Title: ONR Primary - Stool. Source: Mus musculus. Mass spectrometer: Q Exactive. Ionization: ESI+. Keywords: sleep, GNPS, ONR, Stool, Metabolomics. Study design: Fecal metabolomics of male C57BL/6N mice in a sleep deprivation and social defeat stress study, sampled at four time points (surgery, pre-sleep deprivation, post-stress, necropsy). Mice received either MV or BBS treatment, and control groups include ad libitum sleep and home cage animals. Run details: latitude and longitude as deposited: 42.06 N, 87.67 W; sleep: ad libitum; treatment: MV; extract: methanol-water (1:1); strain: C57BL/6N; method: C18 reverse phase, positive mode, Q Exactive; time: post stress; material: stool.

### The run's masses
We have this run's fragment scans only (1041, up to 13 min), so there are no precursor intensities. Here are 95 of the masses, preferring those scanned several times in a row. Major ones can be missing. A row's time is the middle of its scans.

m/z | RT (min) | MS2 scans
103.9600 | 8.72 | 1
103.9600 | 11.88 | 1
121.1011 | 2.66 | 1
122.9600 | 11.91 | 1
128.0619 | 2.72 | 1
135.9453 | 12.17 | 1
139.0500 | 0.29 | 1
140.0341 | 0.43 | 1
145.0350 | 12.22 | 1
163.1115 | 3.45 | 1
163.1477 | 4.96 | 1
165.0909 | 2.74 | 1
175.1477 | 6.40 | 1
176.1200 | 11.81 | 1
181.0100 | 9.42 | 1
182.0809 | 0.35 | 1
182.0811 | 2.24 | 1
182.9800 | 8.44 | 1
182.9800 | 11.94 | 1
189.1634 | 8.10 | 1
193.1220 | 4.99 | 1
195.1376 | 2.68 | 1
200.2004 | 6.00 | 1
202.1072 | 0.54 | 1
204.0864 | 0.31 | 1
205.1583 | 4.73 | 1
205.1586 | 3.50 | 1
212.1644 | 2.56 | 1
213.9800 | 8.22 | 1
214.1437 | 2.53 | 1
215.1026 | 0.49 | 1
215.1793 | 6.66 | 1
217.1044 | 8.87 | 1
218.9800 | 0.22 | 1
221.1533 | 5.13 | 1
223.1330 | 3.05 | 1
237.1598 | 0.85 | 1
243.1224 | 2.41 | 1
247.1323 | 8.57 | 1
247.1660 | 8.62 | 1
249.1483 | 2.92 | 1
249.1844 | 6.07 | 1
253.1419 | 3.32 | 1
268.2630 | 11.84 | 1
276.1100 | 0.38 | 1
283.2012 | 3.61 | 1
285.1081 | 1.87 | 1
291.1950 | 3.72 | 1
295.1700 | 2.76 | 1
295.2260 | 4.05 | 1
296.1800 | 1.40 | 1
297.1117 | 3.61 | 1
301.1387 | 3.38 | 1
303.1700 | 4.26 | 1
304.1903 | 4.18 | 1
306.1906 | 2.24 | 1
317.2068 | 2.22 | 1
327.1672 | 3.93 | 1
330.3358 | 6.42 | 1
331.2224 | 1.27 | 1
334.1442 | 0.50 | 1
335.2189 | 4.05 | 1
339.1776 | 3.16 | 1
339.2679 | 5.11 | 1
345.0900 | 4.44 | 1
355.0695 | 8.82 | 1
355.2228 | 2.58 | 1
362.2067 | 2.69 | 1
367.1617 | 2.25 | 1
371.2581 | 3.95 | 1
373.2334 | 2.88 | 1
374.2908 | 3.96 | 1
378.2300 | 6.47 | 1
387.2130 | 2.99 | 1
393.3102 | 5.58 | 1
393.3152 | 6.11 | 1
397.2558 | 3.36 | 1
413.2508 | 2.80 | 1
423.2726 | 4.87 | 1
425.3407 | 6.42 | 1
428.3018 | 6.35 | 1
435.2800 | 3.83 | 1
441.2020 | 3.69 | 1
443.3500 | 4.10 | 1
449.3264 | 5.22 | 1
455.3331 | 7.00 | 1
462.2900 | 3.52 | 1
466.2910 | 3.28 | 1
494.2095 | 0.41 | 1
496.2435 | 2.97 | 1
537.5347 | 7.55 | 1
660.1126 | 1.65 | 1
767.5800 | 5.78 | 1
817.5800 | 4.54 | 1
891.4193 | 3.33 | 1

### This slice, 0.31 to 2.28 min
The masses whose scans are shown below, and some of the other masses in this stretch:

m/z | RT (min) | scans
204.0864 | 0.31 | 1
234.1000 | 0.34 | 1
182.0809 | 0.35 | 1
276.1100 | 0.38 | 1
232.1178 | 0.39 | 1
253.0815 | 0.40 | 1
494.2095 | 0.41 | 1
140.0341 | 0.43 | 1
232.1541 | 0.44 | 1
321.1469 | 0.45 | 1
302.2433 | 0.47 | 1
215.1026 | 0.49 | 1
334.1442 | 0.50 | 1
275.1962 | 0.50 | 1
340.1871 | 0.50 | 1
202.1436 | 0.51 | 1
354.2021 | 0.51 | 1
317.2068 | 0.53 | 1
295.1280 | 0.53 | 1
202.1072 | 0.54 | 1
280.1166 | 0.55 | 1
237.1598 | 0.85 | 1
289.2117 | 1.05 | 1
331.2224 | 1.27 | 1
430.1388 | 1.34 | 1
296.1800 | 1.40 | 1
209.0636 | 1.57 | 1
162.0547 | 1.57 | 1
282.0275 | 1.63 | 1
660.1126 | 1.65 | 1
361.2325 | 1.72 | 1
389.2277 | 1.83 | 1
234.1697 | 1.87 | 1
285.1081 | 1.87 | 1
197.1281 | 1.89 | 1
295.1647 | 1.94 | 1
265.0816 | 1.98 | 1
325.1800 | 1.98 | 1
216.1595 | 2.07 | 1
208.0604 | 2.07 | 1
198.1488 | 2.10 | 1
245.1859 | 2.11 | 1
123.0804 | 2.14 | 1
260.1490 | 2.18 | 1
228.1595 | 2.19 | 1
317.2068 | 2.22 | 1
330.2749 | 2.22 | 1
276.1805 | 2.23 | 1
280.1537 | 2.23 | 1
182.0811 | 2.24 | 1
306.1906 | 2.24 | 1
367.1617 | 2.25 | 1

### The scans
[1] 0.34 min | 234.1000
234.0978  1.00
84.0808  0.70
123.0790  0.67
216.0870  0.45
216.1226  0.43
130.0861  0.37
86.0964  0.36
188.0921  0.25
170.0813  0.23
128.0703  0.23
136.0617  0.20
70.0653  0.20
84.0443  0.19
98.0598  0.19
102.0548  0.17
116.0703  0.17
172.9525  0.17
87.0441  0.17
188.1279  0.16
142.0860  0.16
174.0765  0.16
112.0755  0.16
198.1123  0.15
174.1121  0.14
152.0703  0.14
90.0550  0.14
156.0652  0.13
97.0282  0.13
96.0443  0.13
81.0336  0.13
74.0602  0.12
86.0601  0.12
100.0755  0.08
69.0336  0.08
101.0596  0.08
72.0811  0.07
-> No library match. No confident formula. By mass alone: 142.0860 C7H12NO2+, 136.0617 C5H6N5+, 130.0861 C6H12NO2+, 128.0703 C6H10NO2+, 116.0703 C5H10NO2+, 112.0755 C6H10NO+, 102.0548 C4H8NO2+, 101.0596 C5H9O2+, 100.0755 C5H10NO+, 98.0598 C5H8NO+, 97.0282 C5H5O2+, 96.0443 C5H6NO+, 90.0550 C3H8NO2+, 87.0441 C4H7O2+, 86.0964 C5H12N+, 86.0601 C4H8NO+, 84.0808 C5H10N+, 84.0443 C4H6NO+, 81.0336 C5H5O+, 74.0602 C3H8NO+, 72.0811 C4H10N+, 70.0653 C4H8N+, 69.0336 C4H5O+.

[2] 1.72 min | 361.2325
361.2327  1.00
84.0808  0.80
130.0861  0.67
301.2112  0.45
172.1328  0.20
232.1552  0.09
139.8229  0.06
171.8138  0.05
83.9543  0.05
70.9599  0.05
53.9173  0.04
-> Likely formula C17H32N2O6 ([M+H]+, ion C17H33N2O6+). Confidence 0.94.
Annotated peaks: 361.2327 C17H33N2O6+ precursor | 301.2112 C15H29N2O4+ (C2H4O2 lost) | 172.1328 C9H18NO2+ (C8H15NO4 lost) | 130.0861 C6H12NO2+ | 84.0808 C5H10N+

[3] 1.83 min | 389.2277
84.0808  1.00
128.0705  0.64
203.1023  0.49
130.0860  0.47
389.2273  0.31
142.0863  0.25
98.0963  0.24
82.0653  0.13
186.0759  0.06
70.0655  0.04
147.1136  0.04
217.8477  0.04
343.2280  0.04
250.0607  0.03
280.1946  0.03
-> Likely formula C18H32N2O7 ([M+H]+, ion C18H33N2O7+). Confidence 0.95.
Annotated peaks: 389.2273 C18H33N2O7+ precursor | 203.1023 C8H15N2O4+ (C10H18O3 lost) | 186.0759 C8H12NO4+ | 147.1136 C6H15N2O2+ | 142.0863 C7H12NO2+ | 130.0860 C6H12NO2+ | 128.0705 C6H10NO2+ | 98.0963 C6H12N+ | 84.0808 C5H10N+ | 82.0653 C5H8N+ | 70.0655 C4H8N+

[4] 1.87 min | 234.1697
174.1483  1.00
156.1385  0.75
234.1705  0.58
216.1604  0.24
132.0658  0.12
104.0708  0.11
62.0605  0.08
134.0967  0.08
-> Likely formula C11H23NO4 ([M+H]+, ion C11H24NO4+). Confidence 0.99.
Possible structures for C11H23NO4 [M+H]+ (probability): CCCCCC(O)C(CC(=O)O)NCCO (in silico), p=0.10 | none of these, p=0.90
Annotated peaks: 234.1705 C11H24NO4+ precursor | 174.1483 C9H20NO2+ (C2H4O2 lost) | 156.1385 C9H18NO+ (C2H6O3 lost) | 134.0967 C9H12N+ | 132.0658 C5H10NO3+ (C6H14O lost) | 104.0708 C4H10NO2+ (C7H14O2 lost) | 62.0605 C2H8NO+ (C9H16O3 lost)

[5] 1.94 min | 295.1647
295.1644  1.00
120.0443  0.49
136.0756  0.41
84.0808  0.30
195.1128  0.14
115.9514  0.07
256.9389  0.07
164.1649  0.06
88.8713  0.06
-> The ion is C15H23N2O4+. Confidence 0.98.
Possible structures for C15H22N2O4 [M+H]+ (probability): 2-(6-aminohexanoylamino)-3-(4-hydroxyphenyl)propanoic acid, NCCCCCC(=O)NC(Cc1ccc(O)cc1)C(=O)O, p=0.13 | none of these, p=0.87
Annotated peaks: 295.1644 C15H23N2O4+ precursor | 195.1128 C10H15N2O2+ (C5H8O2 lost) | 136.0756 C8H10NO+ (C7H13NO3 lost) | 120.0443 C7H6NO+ (C8H17NO3 lost) | 84.0808 C5H10N+

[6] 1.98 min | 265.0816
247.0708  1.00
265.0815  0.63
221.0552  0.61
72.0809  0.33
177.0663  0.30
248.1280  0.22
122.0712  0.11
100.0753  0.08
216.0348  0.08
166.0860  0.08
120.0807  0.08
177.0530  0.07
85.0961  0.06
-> Best ion formula, uncertain: C12H13N2O5+. Confidence 0.64.
Annotated peaks: 265.0815 C12H13N2O5+ precursor | 247.0708 C12H11N2O4+ (H2O lost) | 221.0552 C10H9N2O4+ (C2H4O lost) | 177.0663 C9H9N2O2+ (C3H4O3 lost) | 166.0860 C9H12NO2+ (C3HNO3 lost) | 120.0807 C8H10N+ (C4H3NO5 lost)

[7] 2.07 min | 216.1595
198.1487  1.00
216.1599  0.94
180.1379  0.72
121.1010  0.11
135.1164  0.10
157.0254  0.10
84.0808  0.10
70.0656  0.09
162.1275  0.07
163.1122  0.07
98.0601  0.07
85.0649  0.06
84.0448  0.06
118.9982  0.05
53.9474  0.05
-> Likely formula C11H21NO3 ([M+H]+, ion C11H22NO3+). Confidence 0.90.
Annotated peaks: 216.1599 C11H22NO3+ precursor | 198.1487 C11H20NO2+ (H2O lost) | 180.1379 C11H18NO+ (2 H2O lost) | 163.1122 C11H15O+ (2 H2O + NH3 lost) | 162.1275 C11H16N+ (3 H2O lost) | 135.1164 C10H15+ | 121.1010 C9H13+ | 98.0601 C5H8NO+ (C6H14O2 lost) | 85.0649 C5H9O+ (C6H13NO2 lost) | 84.0808 C5H10N+ (C6H12O3 lost) | 84.0448 C4H6NO+ (C7H16O2 lost) | 70.0656 C4H8N+ (C7H14O3 lost)

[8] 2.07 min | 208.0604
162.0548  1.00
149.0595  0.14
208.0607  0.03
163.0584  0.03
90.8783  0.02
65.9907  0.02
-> Likely formula C10H9NO4 ([M+H]+, ion C10H10NO4+). Confidence 0.91.
Annotated peaks: 208.0607 C10H10NO4+ precursor | 162.0548 C9H8NO2+ (CH2O2 lost) | 149.0595 C9H9O2+ (CHNO2 lost)

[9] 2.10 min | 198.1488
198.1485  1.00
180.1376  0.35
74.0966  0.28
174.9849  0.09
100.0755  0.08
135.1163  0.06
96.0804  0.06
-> The ion is C11H20NO2+. Confidence 0.99.
Annotated peaks: 198.1485 C11H20NO2+ precursor | 180.1376 C11H18NO+ (H2O lost) | 135.1163 C10H15+ (CH5NO2 lost) | 100.0755 C5H10NO+ (C6H10O lost) | 96.0804 C6H10N+ (C5H10O2 lost) | 74.0966 C4H12N+ (C7H8O2 lost)

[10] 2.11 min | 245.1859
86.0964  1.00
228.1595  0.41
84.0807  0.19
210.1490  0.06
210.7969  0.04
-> Likely formula C12H24N2O3 ([M+H]+, ion C12H25N2O3+). Confidence 0.87.
Annotated peaks: 228.1595 C12H22NO3+ (NH3 lost) | 210.1490 C12H20NO2+ (H2O + NH3 lost) | 86.0964 C5H12N+ (C7H13NO3 lost) | 84.0807 C5H10N+ (C7H15NO3 lost)

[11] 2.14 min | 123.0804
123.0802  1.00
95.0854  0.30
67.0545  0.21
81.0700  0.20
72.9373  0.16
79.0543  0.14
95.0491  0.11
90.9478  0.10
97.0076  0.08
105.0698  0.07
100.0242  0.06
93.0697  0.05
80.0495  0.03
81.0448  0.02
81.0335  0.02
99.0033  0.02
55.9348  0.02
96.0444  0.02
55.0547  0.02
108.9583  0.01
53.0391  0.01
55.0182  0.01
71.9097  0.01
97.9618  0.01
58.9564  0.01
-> The ion is C8H11O+. Confidence 1.00.
Annotated peaks: 123.0802 C8H11O+ precursor | 105.0698 C8H9+ (H2O lost) | 95.0854 C7H11+ (CO lost) | 95.0491 C6H7O+ (C2H4 lost) | 93.0697 C7H9+ (CH2O lost) | 81.0700 C6H9+ (C2H2O lost) | 81.0335 C5H5O+ (C3H6 lost) | 79.0543 C6H7+ (C2H4O lost) | 67.0545 C5H7+ (C3H4O lost) | 55.0547 C4H7+ (C4H4O lost) | 55.0182 C3H3O+ (C5H8 lost) | 53.0391 C4H5+ (C4H6O lost)

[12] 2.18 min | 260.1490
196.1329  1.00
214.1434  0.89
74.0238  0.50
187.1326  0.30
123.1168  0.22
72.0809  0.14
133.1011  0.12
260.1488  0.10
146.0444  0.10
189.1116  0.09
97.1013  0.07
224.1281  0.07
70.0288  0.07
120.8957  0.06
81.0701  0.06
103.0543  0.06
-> Likely formula C12H21NO5 ([M+H]+, ion C12H22NO5+). Confidence 0.97.
Annotated peaks: 260.1488 C12H22NO5+ precursor | 224.1281 C12H18NO3+ (2 H2O lost) | 214.1434 C11H20NO3+ (CH2O2 lost) | 196.1329 C11H18NO2+ (CH2O2 + H2O lost) | 189.1116 C9H17O4+ (C3H5NO lost) | 187.1326 C10H19O3+ (C2H3NO2 lost) | 146.0444 C5H8NO4+ (C7H14O lost) | 133.1011 C10H13+ | 123.1168 C9H15+ (C3H7NO5 lost) | 103.0543 C8H7+ | 97.1013 C7H13+ (C5H9NO5 lost) | 81.0701 C6H9+ (C6H13NO5 lost) | 74.0238 C2H4NO2+ (C10H18O3 lost) | 72.0809 C4H10N+ (C8H12O5 lost) | 70.0288 C3H4NO+ (C9H18O4 lost)

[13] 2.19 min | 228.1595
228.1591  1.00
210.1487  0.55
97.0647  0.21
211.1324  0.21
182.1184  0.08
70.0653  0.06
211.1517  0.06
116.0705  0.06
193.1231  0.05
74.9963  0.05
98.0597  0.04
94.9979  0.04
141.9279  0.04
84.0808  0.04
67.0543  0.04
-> Elutes with scan 10, and the two masses fit one molecule, C12H24N2O3, as [M+H]+ there and [M+H-NH3]+ here. The ion is then C12H22NO3+.
Annotated peaks: 228.1591 C12H22NO3+ precursor | 211.1324 C12H19O3+ (NH3 lost) | 210.1487 C12H20NO2+ (H2O lost) | 116.0705 C5H10NO2+ (C7H12O lost) | 98.0597 C5H8NO+ (C7H14O2 lost) | 97.0647 C6H9O+ (C6H13NO2 lost) | 84.0808 C5H10N+ (C7H12O3 lost) | 70.0653 C4H8N+ (C8H14O3 lost) | 67.0543 C5H7+ (C7H15NO3 lost)

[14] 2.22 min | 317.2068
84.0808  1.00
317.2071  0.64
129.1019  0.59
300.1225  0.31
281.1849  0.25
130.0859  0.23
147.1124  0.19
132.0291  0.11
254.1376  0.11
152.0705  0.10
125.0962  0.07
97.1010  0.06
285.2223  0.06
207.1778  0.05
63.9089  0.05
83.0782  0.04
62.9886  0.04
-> Likely formula C15H28N2O5 ([M+H]+, ion C15H29N2O5+). Confidence 0.97. Class: Carboxylic acids and derivatives.
Possible structures for C15H28N2O5 [M+H]+ (probability): 9-[[(1S)-5-amino-1-carboxypentyl]amino]-9-oxononanoic acid, NCCCCC(NC(=O)CCCCCCCC(=O)O)C(=O)O (in silico), p=0.17 | 9-[[(5S)-5-amino-5-carboxypentyl]amino]-9-oxononanoic acid, NC(CCCCNC(=O)CCCCCCCC(=O)O)C(=O)O, p=0.11 | none of these, p=0.72
Annotated peaks: 317.2071 C15H29N2O5+ precursor | 281.1849 C15H25N2O3+ (2 H2O lost) | 254.1376 C13H20NO4+ | 152.0705 C8H10NO2+ | 147.1124 C6H15N2O2+ (C9H14O3 lost) | 132.0291 C4H6NO4+ (C11H23NO lost) | 130.0859 C6H12NO2+ (C9H17NO3 lost) | 129.1019 C6H13N2O+ (C9H16O4 lost) | 125.0962 C8H13O+ (C7H16N2O4 lost) | 97.1010 C7H13+ | 84.0808 C5H10N+

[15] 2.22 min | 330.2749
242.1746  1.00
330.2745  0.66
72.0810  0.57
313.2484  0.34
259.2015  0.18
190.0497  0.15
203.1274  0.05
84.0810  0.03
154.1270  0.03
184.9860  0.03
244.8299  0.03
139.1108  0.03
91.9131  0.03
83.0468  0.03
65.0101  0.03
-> Likely formula C17H35N3O3 ([M+H]+, ion C17H36N3O3+). Confidence 0.95.
Possible structures for C17H35N3O3 [M+H]+ (probability): NCCCCNCCCNC(=O)CCCCCCCCC(=O)O (in silico), p=0.14 | NCCCNCCCCNC(=O)CCCCCCCCC(=O)O (in silico), p=0.07 | none of these, p=0.79
Annotated peaks: 330.2745 C17H36N3O3+ precursor | 313.2484 C17H33N2O3+ (NH3 lost) | 259.2015 C13H27N2O3+ (C4H9N lost) | 242.1746 C13H24NO3+ (C4H12N2 lost) | 72.0810 C4H10N+

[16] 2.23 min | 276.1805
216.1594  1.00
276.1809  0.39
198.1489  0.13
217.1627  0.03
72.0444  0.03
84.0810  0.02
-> Likely formula C13H25NO5 ([M+H]+, ion C13H26NO5+). Confidence 0.96.
Annotated peaks: 276.1809 C13H26NO5+ precursor | 216.1594 C11H22NO3+ (C2H4O2 lost) | 198.1489 C11H20NO2+ (C2H6O3 lost)

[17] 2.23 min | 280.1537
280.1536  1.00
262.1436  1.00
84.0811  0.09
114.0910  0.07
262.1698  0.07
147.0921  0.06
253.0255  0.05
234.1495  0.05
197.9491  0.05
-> The ion is C15H22NO4+. Confidence 0.99.
Annotated peaks: 280.1536 C15H22NO4+ precursor | 262.1436 C15H20NO3+ (H2O lost) | 234.1495 C14H20NO2+ (CH2O2 lost) | 114.0910 C6H12NO+ (C9H10O3 lost) | 84.0811 C5H10N+ (C10H12O4 lost)

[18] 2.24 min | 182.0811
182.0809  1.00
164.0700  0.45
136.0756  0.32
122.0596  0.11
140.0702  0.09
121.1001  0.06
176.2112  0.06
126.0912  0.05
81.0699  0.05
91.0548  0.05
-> Likely formula C9H11NO3 ([M+H]+, ion C9H12NO3+). Confidence 0.92.
Annotated peaks: 182.0809 C9H12NO3+ precursor | 164.0700 C9H10NO2+ (H2O lost) | 140.0702 C7H10NO2+ (C2H2O lost) | 136.0756 C8H10NO+ (CH2O2 lost) | 126.0912 C7H12NO+ (C2O2 lost) | 122.0596 C7H8NO+ (C2H4O2 lost) | 91.0548 C7H7+ (C2H5NO3 lost) | 81.0699 C6H9+ (C3H3NO3 lost)

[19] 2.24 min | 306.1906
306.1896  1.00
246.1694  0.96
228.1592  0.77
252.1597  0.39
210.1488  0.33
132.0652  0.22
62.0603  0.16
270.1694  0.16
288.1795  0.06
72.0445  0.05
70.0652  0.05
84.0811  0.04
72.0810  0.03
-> Likely formula C14H27NO6 ([M+H]+, ion C14H28NO6+). Confidence 0.99.
Annotated peaks: 306.1896 C14H28NO6+ precursor | 288.1795 C14H26NO5+ (H2O lost) | 270.1694 C14H24NO4+ (2 H2O lost) | 252.1597 C14H22NO3+ (3 H2O lost) | 246.1694 C12H24NO4+ (C2H4O2 lost) | 228.1592 C12H22NO3+ (C2H6O3 lost) | 210.1488 C12H20NO2+ | 132.0652 C5H10NO3+ (C9H18O3 lost) | 72.0445 C3H6NO+ | 70.0652 C4H8N+ | 62.0603 C2H8NO+

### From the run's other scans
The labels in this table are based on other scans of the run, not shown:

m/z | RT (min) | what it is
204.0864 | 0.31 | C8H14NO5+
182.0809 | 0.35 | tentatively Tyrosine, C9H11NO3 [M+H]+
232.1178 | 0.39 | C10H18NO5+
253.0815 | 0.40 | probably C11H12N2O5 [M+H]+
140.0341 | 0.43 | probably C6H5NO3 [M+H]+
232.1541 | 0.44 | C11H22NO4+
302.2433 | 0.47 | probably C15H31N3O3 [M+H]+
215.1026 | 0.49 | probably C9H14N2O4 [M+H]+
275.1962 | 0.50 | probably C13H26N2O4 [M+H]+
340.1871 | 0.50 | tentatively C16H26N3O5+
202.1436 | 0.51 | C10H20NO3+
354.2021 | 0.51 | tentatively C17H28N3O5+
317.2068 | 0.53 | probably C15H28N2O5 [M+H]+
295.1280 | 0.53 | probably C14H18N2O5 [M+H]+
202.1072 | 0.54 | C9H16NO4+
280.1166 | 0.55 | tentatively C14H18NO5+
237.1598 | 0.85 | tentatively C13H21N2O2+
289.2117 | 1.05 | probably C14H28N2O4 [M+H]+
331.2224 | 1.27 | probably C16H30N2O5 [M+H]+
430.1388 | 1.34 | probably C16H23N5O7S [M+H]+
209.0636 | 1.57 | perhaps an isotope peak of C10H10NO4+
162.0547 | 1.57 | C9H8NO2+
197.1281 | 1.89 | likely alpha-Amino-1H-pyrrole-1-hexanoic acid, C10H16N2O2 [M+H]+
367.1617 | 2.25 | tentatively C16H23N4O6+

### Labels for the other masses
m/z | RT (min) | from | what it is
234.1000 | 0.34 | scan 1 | unlabelled
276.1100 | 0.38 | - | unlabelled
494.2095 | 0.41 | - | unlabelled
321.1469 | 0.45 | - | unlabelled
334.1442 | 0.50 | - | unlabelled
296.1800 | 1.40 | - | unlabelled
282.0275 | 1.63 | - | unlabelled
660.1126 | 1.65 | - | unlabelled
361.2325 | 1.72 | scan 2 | probably C17H32N2O6 [M+H]+
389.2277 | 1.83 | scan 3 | probably C18H32N2O7 [M+H]+
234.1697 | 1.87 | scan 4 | probably C11H23NO4 [M+H]+
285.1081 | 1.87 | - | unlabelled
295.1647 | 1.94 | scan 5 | C15H23N2O4+
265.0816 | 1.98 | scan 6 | tentatively C12H13N2O5+
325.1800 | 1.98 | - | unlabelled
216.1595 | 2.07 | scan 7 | probably C11H21NO3 [M+H]+
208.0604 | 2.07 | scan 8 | probably C10H9NO4 [M+H]+
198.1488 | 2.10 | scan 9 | C11H20NO2+
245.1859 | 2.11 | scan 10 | probably C12H24N2O3 [M+H]+
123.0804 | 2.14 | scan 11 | C8H11O+
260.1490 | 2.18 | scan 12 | probably C12H21NO5 [M+H]+
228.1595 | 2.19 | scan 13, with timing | probably [M+H-NH3]+ of the molecule that gives 245.1859 (C12H24N2O3)
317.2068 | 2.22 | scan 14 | probably C15H28N2O5 [M+H]+
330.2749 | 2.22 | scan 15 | probably C17H35N3O3 [M+H]+
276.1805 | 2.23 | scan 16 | probably C13H25NO5 [M+H]+
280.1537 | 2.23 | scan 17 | C15H22NO4+
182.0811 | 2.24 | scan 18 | probably C9H11NO3 [M+H]+
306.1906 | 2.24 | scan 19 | probably C14H27NO6 [M+H]+

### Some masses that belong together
- At 2.11 min, 2 masses probably come from one molecule, C12H24N2O3: 245.1859 [M+H]+ and 228.1595 [M+H-NH3]+.